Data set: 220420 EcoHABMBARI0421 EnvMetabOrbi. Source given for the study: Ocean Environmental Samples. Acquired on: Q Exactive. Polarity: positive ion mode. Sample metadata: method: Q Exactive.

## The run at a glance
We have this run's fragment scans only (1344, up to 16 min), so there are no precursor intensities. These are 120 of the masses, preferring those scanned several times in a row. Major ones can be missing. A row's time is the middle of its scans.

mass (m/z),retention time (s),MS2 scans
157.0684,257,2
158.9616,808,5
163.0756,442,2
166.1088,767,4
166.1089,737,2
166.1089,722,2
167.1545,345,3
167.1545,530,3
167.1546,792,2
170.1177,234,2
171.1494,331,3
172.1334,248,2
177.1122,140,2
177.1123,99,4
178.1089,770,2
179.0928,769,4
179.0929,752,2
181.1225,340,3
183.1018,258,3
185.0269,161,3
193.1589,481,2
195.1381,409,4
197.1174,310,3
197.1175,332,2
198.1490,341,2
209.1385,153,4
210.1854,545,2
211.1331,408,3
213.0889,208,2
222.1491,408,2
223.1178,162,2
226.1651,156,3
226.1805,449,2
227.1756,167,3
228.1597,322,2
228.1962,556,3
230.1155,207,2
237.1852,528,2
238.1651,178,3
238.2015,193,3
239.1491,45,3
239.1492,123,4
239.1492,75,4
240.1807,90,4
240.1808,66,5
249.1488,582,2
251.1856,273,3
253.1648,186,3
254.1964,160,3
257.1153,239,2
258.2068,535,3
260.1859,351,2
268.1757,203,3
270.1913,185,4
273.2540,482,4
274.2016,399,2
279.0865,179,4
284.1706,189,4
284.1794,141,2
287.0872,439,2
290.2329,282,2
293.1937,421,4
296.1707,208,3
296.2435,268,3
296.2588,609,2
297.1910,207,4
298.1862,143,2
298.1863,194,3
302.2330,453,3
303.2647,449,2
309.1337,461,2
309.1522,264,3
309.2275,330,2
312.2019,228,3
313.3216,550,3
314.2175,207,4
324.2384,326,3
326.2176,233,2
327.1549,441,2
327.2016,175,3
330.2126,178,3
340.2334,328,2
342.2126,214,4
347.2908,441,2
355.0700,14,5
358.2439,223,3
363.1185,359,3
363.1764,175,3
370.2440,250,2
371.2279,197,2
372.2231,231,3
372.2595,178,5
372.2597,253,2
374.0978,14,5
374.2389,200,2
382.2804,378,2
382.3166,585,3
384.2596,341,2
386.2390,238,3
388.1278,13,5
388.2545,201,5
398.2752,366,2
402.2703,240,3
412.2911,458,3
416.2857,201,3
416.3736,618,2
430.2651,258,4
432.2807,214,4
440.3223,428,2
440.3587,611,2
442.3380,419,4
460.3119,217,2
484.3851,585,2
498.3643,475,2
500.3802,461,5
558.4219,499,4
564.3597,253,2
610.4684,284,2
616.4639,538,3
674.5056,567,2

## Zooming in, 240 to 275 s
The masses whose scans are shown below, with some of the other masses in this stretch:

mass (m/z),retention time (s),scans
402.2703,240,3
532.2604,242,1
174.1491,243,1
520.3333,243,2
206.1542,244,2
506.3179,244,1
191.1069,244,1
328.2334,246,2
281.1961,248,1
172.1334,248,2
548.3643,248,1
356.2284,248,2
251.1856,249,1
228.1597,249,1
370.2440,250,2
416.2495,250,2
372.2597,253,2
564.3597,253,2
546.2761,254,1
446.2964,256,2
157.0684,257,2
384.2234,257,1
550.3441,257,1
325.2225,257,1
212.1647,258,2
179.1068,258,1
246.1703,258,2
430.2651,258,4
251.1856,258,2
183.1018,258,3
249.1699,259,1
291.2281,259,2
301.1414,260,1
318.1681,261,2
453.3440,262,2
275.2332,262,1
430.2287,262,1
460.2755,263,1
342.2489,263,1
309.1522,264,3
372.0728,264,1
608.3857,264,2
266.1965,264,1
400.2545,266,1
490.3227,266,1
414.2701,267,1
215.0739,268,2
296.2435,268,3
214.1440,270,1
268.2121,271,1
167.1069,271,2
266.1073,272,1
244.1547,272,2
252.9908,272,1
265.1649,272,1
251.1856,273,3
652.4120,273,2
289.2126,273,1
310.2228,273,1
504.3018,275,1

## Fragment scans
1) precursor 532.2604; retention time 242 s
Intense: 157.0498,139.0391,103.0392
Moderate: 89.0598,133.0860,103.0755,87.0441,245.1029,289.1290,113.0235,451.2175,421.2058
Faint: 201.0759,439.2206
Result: Low-mass fragments fit 157.0498 C7H9O4+, 139.0391 C7H7O3+, 133.0860 C6H13O3+, 113.0235 C5H5O3+, 103.0755 C5H11O2+, 103.0392 C4H7O3+, 89.0598 C4H9O2+, 87.0441 C4H7O2+. Possible markers: 133.0860 (polyethylene glycol unit), 89.0598 (polyethylene glycol unit).

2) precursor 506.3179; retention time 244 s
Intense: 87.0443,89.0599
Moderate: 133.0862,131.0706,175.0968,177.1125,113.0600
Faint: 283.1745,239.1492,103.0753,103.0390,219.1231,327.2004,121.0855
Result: Ion C21H48NO12+, likely [M+NH4]+ of C21H44O12; structure open.
Fragment ions: 239.1492 = C10H23O6+; 219.1231 = C10H19O5+; 177.1125 = C8H17O4+; 175.0968 = C8H15O4+; 133.0862 = C6H13O3+; 131.0706 = C6H11O3+; 113.0600 = C6H9O2+; 103.0753 = C5H11O2+; 103.0390 = C4H7O3+; 89.0599 = C4H9O2+; 87.0443 = C4H7O2+

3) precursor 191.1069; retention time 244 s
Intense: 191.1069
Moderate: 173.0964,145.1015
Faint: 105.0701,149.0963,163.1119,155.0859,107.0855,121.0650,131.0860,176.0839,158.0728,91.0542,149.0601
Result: Ion formula C12H15O2+; adduct and structure open.
Chance of each structure: CCC=Cc1oc(O)c2c1CCC=C2 as [M+H]+ 0.09; O=C1CC2CCC(=O)C2CC=CCCO1 as [M+H-H2O]+ 0.05; O=C(O)CCCCCCC1=CC=CC1=O as [M+H-H2O]+ (in silico) 0.04; other 0.82
Fragment ions: 191.1069 = precursor; 176.0839 = C11H12O2+•; 173.0964 = C12H13O+; 163.1119 = C11H15O+; 155.0859 = C12H11+; 149.0963 = C10H13O+; 149.0601 = C9H9O2+; 145.1015 = C11H13+; 131.0860 = C10H11+; 121.0650 = C8H9O+; 107.0855 = C8H11+; 105.0701 = C8H9+; 91.0542 = C7H7+

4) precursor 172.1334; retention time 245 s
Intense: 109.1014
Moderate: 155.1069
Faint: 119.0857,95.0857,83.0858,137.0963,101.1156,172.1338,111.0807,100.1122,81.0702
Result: Ion C9H18NO2+, likely [M+NH4]+ of C9H14O2; structure open.
Fragment ions: 172.1338 = precursor; 155.1069 = C9H15O2+; 137.0963 = C9H13O+; 119.0857 = C9H11+; 111.0807 = C7H11O+; 109.1014 = C8H13+; 95.0857 = C7H11+; 83.0858 = C6H11+; 81.0702 = C6H9+

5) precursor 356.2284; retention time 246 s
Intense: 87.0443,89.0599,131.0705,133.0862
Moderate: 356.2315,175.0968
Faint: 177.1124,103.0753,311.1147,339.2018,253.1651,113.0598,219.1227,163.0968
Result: Ion C15H34NO8+, likely [M+NH4]+ of C15H30O8; structure open.
Chance of each structure for C15H30O8 [M+NH4]+: COCCOCCOCCOCCOCCOCCC(=O)OC 0.40; COCCOCCOCCOCCOCCOCCOCC=O 0.04; other 0.56
Fragment ions: 356.2315 = precursor; 339.2018 = C15H31O8+; 253.1651 = C11H25O6+; 177.1124 = C8H17O4+; 175.0968 = C8H15O4+; 133.0862 = C6H13O3+; 131.0705 = C6H11O3+; 113.0598 = C6H9O2+; 103.0753 = C5H11O2+; 89.0599 = C4H9O2+; 87.0443 = C4H7O2+

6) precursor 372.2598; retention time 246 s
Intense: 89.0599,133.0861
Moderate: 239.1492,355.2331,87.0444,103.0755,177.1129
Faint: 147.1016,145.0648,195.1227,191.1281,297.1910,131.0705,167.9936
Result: Ion C16H38NO8+, likely [M+NH4]+ of C16H34O8; structure open.
Chance of each structure for C16H34O8 [M+NH4]+: CC(CO)OCC(C)OCCOCCOCCOCCOCCO (in silico) 0.10; CC(O)COC(C)COCCOCCOCCOCCOCCO (in silico) 0.06; other 0.84
Fragment ions: 355.2331 = C16H35O8+; 297.1910 = C13H29O7+; 239.1492 = C10H23O6+; 195.1227 = C8H19O5+; 191.1281 = C9H19O4+; 177.1129 = C8H17O4+; 147.1016 = C7H15O3+; 145.0648 = C10H9O+; 133.0861 = C6H13O3+; 131.0705 = C6H11O3+; 103.0755 = C5H11O2+; 89.0599 = C4H9O2+; 87.0444 = C4H7O2+

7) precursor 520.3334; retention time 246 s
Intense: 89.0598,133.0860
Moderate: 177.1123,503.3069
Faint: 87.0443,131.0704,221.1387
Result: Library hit: undecaethylene glycol; C22H46O12; [M+NH4]+; OCCOCCOCCOCCOCCOCCOCCOCCOCCOCCOCCO.
Fragment ions: 503.3069 = C22H47O12+; 221.1387 = C10H21O5+; 177.1123 = C8H17O4+; 133.0860 = C6H13O3+; 131.0704 = C6H11O3+; 89.0598 = C4H9O2+; 87.0443 = C4H7O2+

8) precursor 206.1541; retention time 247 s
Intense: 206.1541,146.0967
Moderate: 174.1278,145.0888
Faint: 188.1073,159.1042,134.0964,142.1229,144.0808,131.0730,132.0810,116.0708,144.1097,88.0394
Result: Ion C13H20NO+, likely [M+H]+ of C13H19NO; structure open.
Fragment ions: 206.1541 = precursor; 174.1278 = C12H16N+; 159.1042 = C11H13N+•; 146.0967 = C10H12N+; 145.0888 = C10H11N+•; 144.0808 = C10H10N+; 142.1229 = C8H16NO+; 134.0964 = C9H12N+; 132.0810 = C9H10N+

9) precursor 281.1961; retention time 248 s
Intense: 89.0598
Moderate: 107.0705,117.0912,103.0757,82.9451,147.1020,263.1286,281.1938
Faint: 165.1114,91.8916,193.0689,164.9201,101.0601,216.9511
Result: Ion C13H29O6+, likely [M+H]+ of C13H28O6; structure open.
Chance of each structure for C13H28O6 [M+H]+: CC(CO)OCC(C)OCC(C)OCCOCCO (in silico) 0.08; CC(O)COC(C)COC(C)COCCOCCO (in silico) 0.03; other 0.89
Fragment ions: 281.1938 = precursor; 165.1114 = C7H17O4+; 147.1020 = C7H15O3+; 117.0912 = C6H13O2+; 107.0705 = C4H11O3+; 103.0757 = C5H11O2+; 101.0601 = C5H9O2+; 89.0598 = C4H9O2+

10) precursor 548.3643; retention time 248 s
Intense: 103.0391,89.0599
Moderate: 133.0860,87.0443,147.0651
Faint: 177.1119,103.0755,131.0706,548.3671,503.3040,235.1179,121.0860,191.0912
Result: Ion C24H54NO12+, likely [M+NH4]+ of C24H50O12; structure open.
Fragment ions: 548.3671 = precursor; 235.1179 = C10H19O6+; 177.1119 = C8H17O4+; 147.0651 = C6H11O4+; 133.0860 = C6H13O3+; 131.0706 = C6H11O3+; 103.0755 = C5H11O2+; 103.0391 = C4H7O3+; 89.0599 = C4H9O2+; 87.0443 = C4H7O2+

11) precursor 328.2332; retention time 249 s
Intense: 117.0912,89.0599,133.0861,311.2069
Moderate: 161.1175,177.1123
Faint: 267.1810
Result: [M+NH4]+ of C14H30O7, probably CCOCCOCCOCCOCCOCCOCCO. Class: Organooxygen compounds.
Chance of each structure for C14H30O7 [M+NH4]+: CCOCCOCCOCCOCCOCCOCCO 0.73; other 0.27
Fragment ions: 311.2069 = C14H31O7+; 177.1123 = C8H17O4+; 161.1175 = C8H17O3+; 133.0861 = C6H13O3+; 117.0912 = C6H13O2+; 89.0599 = C4H9O2+

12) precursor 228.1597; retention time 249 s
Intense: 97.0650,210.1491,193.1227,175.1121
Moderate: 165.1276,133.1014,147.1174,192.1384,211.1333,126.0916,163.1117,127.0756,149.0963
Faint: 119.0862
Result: Ion formula C12H22NO3+; adduct and structure open.
Fragment ions: 211.1333 = C12H19O3+; 210.1491 = C12H20NO2+; 193.1227 = C12H17O2+; 192.1384 = C12H18NO+; 175.1121 = C12H15O+; 165.1276 = C11H17O+; 163.1117 = C11H15O+; 149.0963 = C10H13O+; 147.1174 = C11H15+; 133.1014 = C10H13+; 127.0756 = C7H11O2+; 119.0862 = C9H11+; 97.0650 = C6H9O+

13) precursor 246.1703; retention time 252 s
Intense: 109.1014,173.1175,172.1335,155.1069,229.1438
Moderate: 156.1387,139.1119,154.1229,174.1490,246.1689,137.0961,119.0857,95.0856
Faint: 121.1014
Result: Ion formula C12H24NO4+; adduct and structure open.
Fragment ions: 246.1689 = precursor; 229.1438 = C12H21O4+; 174.1490 = C9H20NO2+; 173.1175 = C9H17O3+; 172.1335 = C9H18NO2+; 156.1387 = C9H18NO+; 155.1069 = C9H15O2+; 154.1229 = C9H16NO+; 139.1119 = C9H15O+; 137.0961 = C9H13O+; 121.1014 = C9H13+; 119.0857 = C9H11+; 109.1014 = C8H13+; 95.0856 = C7H11+

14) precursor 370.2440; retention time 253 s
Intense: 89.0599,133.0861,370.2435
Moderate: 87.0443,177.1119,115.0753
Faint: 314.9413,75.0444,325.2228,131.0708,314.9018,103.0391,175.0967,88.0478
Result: Ion C16H36NO8+, likely [M+NH4]+ of C16H32O8; structure open.
Chance of each structure: 1,4,7,10,13,16,19,22-octaoxacyclotetracosane, C1COCCOCCOCCOCCOCCOCCOCCO1 as [M+NH4]+ 0.35; NCCOCCOCCOCCOCCOCCOCCOCCO as [M+H]+ 0.04; other 0.61
Fragment ions: 370.2435 = precursor; 325.2228 = C15H33O7+; 177.1119 = C8H17O4+; 175.0967 = C8H15O4+; 133.0861 = C6H13O3+; 131.0708 = C6H11O3+; 115.0753 = C6H11O2+; 103.0391 = C4H7O3+; 89.0599 = C4H9O2+; 87.0443 = C4H7O2+; 75.0444 = C3H7O2+

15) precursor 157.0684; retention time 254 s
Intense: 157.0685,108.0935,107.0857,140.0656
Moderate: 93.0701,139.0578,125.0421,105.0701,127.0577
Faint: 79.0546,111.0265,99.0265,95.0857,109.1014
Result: Ion formula C8H13OS+; adduct and structure open.
Fragment ions: 157.0685 = precursor; 139.0578 = C8H11S+; 127.0577 = C7H11S+; 125.0421 = C7H9S+; 111.0265 = C6H7S+; 109.1014 = C8H13+; 107.0857 = C8H11+; 105.0701 = C8H9+; 99.0265 = C5H7S+; 95.0857 = C7H11+; 93.0701 = C7H9+; 79.0546 = C6H7+

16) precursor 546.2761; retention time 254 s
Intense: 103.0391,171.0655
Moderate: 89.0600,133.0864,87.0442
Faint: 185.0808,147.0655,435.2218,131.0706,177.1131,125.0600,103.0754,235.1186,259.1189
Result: Low-mass fragments fit 171.0655 C8H11O4+, 147.0655 C6H11O4+, 133.0864 C6H13O3+, 131.0706 C6H11O3+, 125.0600 C7H9O2+, 103.0754 C5H11O2+, 103.0391 C4H7O3+, 89.0600 C4H9O2+, 87.0442 C4H7O2+. Possible markers: 133.0864 (polyethylene glycol unit), 89.0600 (polyethylene glycol unit).

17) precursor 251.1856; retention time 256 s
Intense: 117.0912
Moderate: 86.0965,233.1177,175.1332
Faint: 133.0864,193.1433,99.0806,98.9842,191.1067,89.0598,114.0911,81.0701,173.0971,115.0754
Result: Low-mass fragments fit 133.0864 C6H13O3+, 117.0912 C6H13O2+, 114.0911 C6H12NO+, 89.0598 C4H9O2+, 86.0965 C5H12N+. Possible markers: 86.0965 (leucine or isoleucine immonium).

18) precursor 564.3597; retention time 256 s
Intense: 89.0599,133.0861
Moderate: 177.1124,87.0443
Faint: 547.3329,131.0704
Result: C24H50O13, seen as [M+NH4]+. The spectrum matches dodecaethylene glycol, C(COCCOCCOCCOCCOCCOCCO)OCCOCCOCCOCCOCCO (MSI level 2). Regioisomers cannot be ruled out by MS2.
Fragment ions: 547.3329 = C24H51O13+; 177.1124 = C8H17O4+; 133.0861 = C6H13O3+; 131.0704 = C6H11O3+; 89.0599 = C4H9O2+; 87.0443 = C4H7O2+

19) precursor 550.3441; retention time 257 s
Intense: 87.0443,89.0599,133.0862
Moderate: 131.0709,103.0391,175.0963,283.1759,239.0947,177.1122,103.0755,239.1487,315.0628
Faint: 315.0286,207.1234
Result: Ion C23H52NO13+, likely [M+NH4]+ of C23H48O13; structure open.
Fragment ions: 283.1759 = C12H27O7+; 239.1487 = C10H23O6+; 239.0947 = C15H13NO2+•; 207.1234 = C9H19O5+; 177.1122 = C8H17O4+; 175.0963 = C8H15O4+; 133.0862 = C6H13O3+; 131.0709 = C6H11O3+; 103.0755 = C5H11O2+; 103.0391 = C4H7O3+; 89.0599 = C4H9O2+; 87.0443 = C4H7O2+

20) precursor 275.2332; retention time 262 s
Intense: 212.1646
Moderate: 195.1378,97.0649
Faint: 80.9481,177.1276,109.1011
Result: Best ion formula, uncertain: C14H31N2O3+.
Fragment ions: 212.1646 = C12H22NO2+; 97.0649 = C6H9O+

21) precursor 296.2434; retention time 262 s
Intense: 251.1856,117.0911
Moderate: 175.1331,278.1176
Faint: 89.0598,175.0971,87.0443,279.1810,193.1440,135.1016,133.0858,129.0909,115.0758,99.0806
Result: [M+NH4]+ of C14H30O5; best candidate, uncertain: CCOCC(C)OCC(C)OCC(C)OCC(C)O.
Chance of each structure for C14H30O5 [M+NH4]+: CCOCC(C)OCC(C)OCC(C)OCC(C)O 0.61; 2-[2-[2-(2-ethoxypropoxy)propoxy]propoxy]propan-1-ol, CCOC(C)COC(C)COC(C)COC(C)CO 0.06; other 0.33
Fragment ions: 251.1856 = C12H27O5+; 193.1440 = C9H21O4+; 135.1016 = C6H15O3+; 133.0858 = C6H13O3+; 129.0909 = C7H13O2+; 117.0911 = C6H13O2+; 89.0598 = C4H9O2+; 87.0443 = C4H7O2+

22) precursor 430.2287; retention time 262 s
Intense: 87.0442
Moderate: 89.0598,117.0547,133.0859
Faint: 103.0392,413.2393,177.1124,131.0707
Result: [M+NH4]+ of C17H32O11; best candidate, uncertain: COC(=O)COCCOCCOCCOCCOCCOCCOCC(=O)O.
Chance of each structure for C17H32O11 [M+NH4]+: COC(=O)COCCOCCOCCOCCOCCOCCOCC(=O)O 0.57; other 0.43
Fragment ions: 133.0859 = C6H13O3+; 117.0547 = C5H9O3+; 103.0392 = C4H7O3+; 89.0598 = C4H9O2+; 87.0442 = C4H7O2+

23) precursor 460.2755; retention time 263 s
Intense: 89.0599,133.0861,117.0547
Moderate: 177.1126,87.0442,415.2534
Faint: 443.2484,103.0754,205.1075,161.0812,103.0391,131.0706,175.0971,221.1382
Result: [M+NH4]+ of C19H38O11, probably COC(=O)COCCOCCOCCOCCOCCOCCOCCOCCO.
Chance of each structure for C19H38O11 [M+NH4]+: COC(=O)COCCOCCOCCOCCOCCOCCOCCOCCO 0.72; O=C(O)CCOCCOCCOCCOCCOCCOCCOCCOCCO 0.05; other 0.23
Fragment ions: 443.2484 = C19H39O11+; 415.2534 = C18H39O10+; 205.1075 = C9H17O5+; 177.1126 = C8H17O4+; 161.0812 = C7H13O4+; 133.0861 = C6H13O3+; 131.0706 = C6H11O3+; 117.0547 = C5H9O3+; 103.0754 = C5H11O2+; 103.0391 = C4H7O3+; 89.0599 = C4H9O2+; 87.0442 = C4H7O2+

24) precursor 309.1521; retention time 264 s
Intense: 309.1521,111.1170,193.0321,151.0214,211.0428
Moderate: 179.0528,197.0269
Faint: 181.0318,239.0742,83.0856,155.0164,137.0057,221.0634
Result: Ion C17H25O3S+, likely [M+H]+ of C17H24O3S; structure open.
Fragment ions: 309.1521 = precursor; 239.0742 = C12H15O3S+; 221.0634 = C12H13O2S+; 211.0428 = C10H11O3S+; 197.0269 = C9H9O3S+; 193.0321 = C10H9O2S+; 181.0318 = C9H9O2S+; 179.0528 = C10H11OS+; 155.0164 = C7H7O2S+; 151.0214 = C8H7OS+; 137.0057 = C7H5OS+; 111.1170 = C8H15+; 83.0856 = C6H11+

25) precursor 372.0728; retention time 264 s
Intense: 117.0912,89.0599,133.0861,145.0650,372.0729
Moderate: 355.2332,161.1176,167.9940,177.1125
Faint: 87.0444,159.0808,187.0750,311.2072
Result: Formula candidates: C16H16ClN3NaO4+, score 0.10. Low-mass fragments fit 161.1176 C8H17O3+, 133.0861 C6H13O3+, 117.0912 C6H13O2+, 89.0599 C4H9O2+. Possible markers: 133.0861 (polyethylene glycol unit), 89.0599 (polyethylene glycol unit).

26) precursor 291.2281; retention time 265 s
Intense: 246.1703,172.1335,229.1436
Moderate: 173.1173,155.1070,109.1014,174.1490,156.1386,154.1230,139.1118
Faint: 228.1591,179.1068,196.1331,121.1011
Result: Ion C14H31N2O4+, likely [M+NH4]+ of C14H27NO4; structure open.
Fragment ions: 246.1703 = C12H24NO4+; 228.1591 = C12H22NO3+; 196.1331 = C11H18NO2+; 174.1490 = C9H20NO2+; 173.1173 = C9H17O3+; 172.1335 = C9H18NO2+; 156.1386 = C9H18NO+; 155.1070 = C9H15O2+; 154.1230 = C9H16NO+; 139.1118 = C9H15O+; 121.1011 = C9H13+; 109.1014 = C8H13+

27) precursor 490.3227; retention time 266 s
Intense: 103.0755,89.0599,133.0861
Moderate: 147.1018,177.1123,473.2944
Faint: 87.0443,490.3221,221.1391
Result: [M+NH4]+ of C21H44O11, probably COCCOCCOCCOCCOCCOCCOCCOCCOCCOCCO.
Chance of each structure for C21H44O11 [M+NH4]+: COCCOCCOCCOCCOCCOCCOCCOCCOCCOCCO 0.75; other 0.25
Fragment ions: 490.3221 = precursor; 177.1123 = C8H17O4+; 147.1018 = C7H15O3+; 133.0861 = C6H13O3+; 103.0755 = C5H11O2+; 89.0599 = C4H9O2+; 87.0443 = C4H7O2+

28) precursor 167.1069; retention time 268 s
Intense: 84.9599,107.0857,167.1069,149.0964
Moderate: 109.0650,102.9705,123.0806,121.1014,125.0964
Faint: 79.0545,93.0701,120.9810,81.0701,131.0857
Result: Ion formula C10H15O2+; adduct and structure open.
Fragment ions: 167.1069 = precursor; 149.0964 = C10H13O+; 131.0857 = C10H11+; 125.0964 = C8H13O+; 123.0806 = C8H11O+; 121.1014 = C9H13+; 109.0650 = C7H9O+; 107.0857 = C8H11+; 93.0701 = C7H9+; 81.0701 = C6H9+; 79.0545 = C6H7+

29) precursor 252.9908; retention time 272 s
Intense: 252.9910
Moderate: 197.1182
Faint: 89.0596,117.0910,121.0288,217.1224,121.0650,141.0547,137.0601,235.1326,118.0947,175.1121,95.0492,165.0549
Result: Not annotated.

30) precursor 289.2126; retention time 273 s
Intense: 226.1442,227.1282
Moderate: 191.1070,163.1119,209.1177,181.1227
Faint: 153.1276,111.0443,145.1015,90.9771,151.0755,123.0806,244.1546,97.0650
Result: Best ion formula, uncertain: C14H29N2O4+.
Fragment ions: 244.1546 = C12H22NO4+; 226.1442 = C12H20NO3+; 181.1227 = C11H17O2+; 163.1119 = C11H15O+; 153.1276 = C10H17O+; 151.0755 = C9H11O2+; 145.1015 = C11H13+; 123.0806 = C8H11O+; 111.0443 = C6H7O2+; 97.0650 = C6H9O+

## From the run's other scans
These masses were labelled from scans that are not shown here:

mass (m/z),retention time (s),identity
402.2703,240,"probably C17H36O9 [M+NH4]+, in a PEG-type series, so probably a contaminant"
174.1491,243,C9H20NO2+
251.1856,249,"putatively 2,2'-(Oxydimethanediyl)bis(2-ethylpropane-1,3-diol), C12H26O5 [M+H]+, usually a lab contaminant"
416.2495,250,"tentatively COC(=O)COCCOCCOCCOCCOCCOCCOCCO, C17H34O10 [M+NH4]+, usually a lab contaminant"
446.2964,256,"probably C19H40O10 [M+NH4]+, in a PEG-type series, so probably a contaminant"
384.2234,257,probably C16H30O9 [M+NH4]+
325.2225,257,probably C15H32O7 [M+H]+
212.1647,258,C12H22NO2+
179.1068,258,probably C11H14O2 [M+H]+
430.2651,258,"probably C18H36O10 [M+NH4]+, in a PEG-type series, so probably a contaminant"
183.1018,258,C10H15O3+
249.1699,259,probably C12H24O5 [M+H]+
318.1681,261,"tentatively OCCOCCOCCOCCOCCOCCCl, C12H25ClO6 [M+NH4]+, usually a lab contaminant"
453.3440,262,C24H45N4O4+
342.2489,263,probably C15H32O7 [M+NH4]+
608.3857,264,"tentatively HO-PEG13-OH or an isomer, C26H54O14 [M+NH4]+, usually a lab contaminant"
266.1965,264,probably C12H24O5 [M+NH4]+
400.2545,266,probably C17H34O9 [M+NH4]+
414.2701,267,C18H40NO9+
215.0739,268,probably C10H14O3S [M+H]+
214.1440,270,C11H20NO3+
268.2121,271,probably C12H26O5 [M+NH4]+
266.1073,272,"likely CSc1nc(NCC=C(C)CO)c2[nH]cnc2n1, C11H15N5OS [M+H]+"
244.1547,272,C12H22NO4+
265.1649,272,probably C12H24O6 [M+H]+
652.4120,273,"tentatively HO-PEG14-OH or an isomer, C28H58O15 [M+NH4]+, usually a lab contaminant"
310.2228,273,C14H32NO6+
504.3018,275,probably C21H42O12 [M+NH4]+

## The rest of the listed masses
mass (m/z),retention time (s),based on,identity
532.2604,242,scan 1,unassigned
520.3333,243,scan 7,"putatively undecaethylene glycol, C22H46O12 [M+NH4]+, usually a lab contaminant"
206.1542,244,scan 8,probably C13H19NO [M+H]+
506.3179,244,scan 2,"probably C21H44O12 [M+NH4]+, in a PEG-type series, so probably a contaminant"
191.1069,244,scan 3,C12H15O2+
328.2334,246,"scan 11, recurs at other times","likely CCOCCOCCOCCOCCOCCOCCO, C14H30O7 [M+NH4]+, usually a lab contaminant (perhaps background, or a peak's tail)"
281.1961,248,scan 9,probably C13H28O6 [M+H]+
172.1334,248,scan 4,probably C9H14O2 [M+NH4]+
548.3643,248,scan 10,"probably C24H50O12 [M+NH4]+, in a PEG-type series, so probably a contaminant"
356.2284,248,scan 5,probably C15H30O8 [M+NH4]+
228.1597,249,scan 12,C12H22NO3+
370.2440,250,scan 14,probably C16H32O8 [M+NH4]+
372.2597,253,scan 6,probably C16H34O8 [M+NH4]+
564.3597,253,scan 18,"putatively dodecaethylene glycol, C24H50O13 [M+NH4]+, usually a lab contaminant"
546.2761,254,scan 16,unassigned
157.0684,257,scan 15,C8H13OS+
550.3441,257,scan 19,"probably C23H48O13 [M+NH4]+, in a PEG-type series, so probably a contaminant"
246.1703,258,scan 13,C12H24NO4+
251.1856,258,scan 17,unassigned
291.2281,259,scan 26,probably C14H27NO4 [M+NH4]+
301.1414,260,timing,"probably [M+H]+ of the molecule that gives 318.1681 (tentatively OCCOCCOCCOCCOCCOCCCl), usually a lab contaminant"
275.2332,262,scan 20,tentatively C14H31N2O3+
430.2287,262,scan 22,"tentatively COC(=O)COCCOCCOCCOCCOCCOCCOCC(=O)O, C17H32O11 [M+NH4]+, usually a lab contaminant"
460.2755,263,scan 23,"likely COC(=O)COCCOCCOCCOCCOCCOCCOCCOCCO, C19H38O11 [M+NH4]+, usually a lab contaminant"
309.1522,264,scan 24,probably C17H24O3S [M+H]+
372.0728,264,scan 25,unassigned
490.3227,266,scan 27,"likely COCCOCCOCCOCCOCCOCCOCCOCCOCCOCCO, C21H44O11 [M+NH4]+, usually a lab contaminant"
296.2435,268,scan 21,"tentatively CCOCC(C)OCC(C)OCC(C)OCC(C)O, C14H30O5 [M+NH4]+, usually a lab contaminant"
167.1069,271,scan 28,C10H15O2+
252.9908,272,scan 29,unassigned
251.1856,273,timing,probably [M+H]+ of the molecule that gives 268.2121 (C12H26O5)
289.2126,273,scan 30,tentatively C14H29N2O4+

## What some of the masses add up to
- At 261 s, 2 masses probably come from one molecule, tentatively OCCOCCOCCOCCOCCOCCCl (C12H25ClO6), usually a lab contaminant: 318.1681 [M+NH4]+ and 301.1414 [M+H]+.
- At 271 s, 2 masses probably come from one molecule, C12H26O5: 268.2121 [M+NH4]+ and 251.1856 [M+H]+.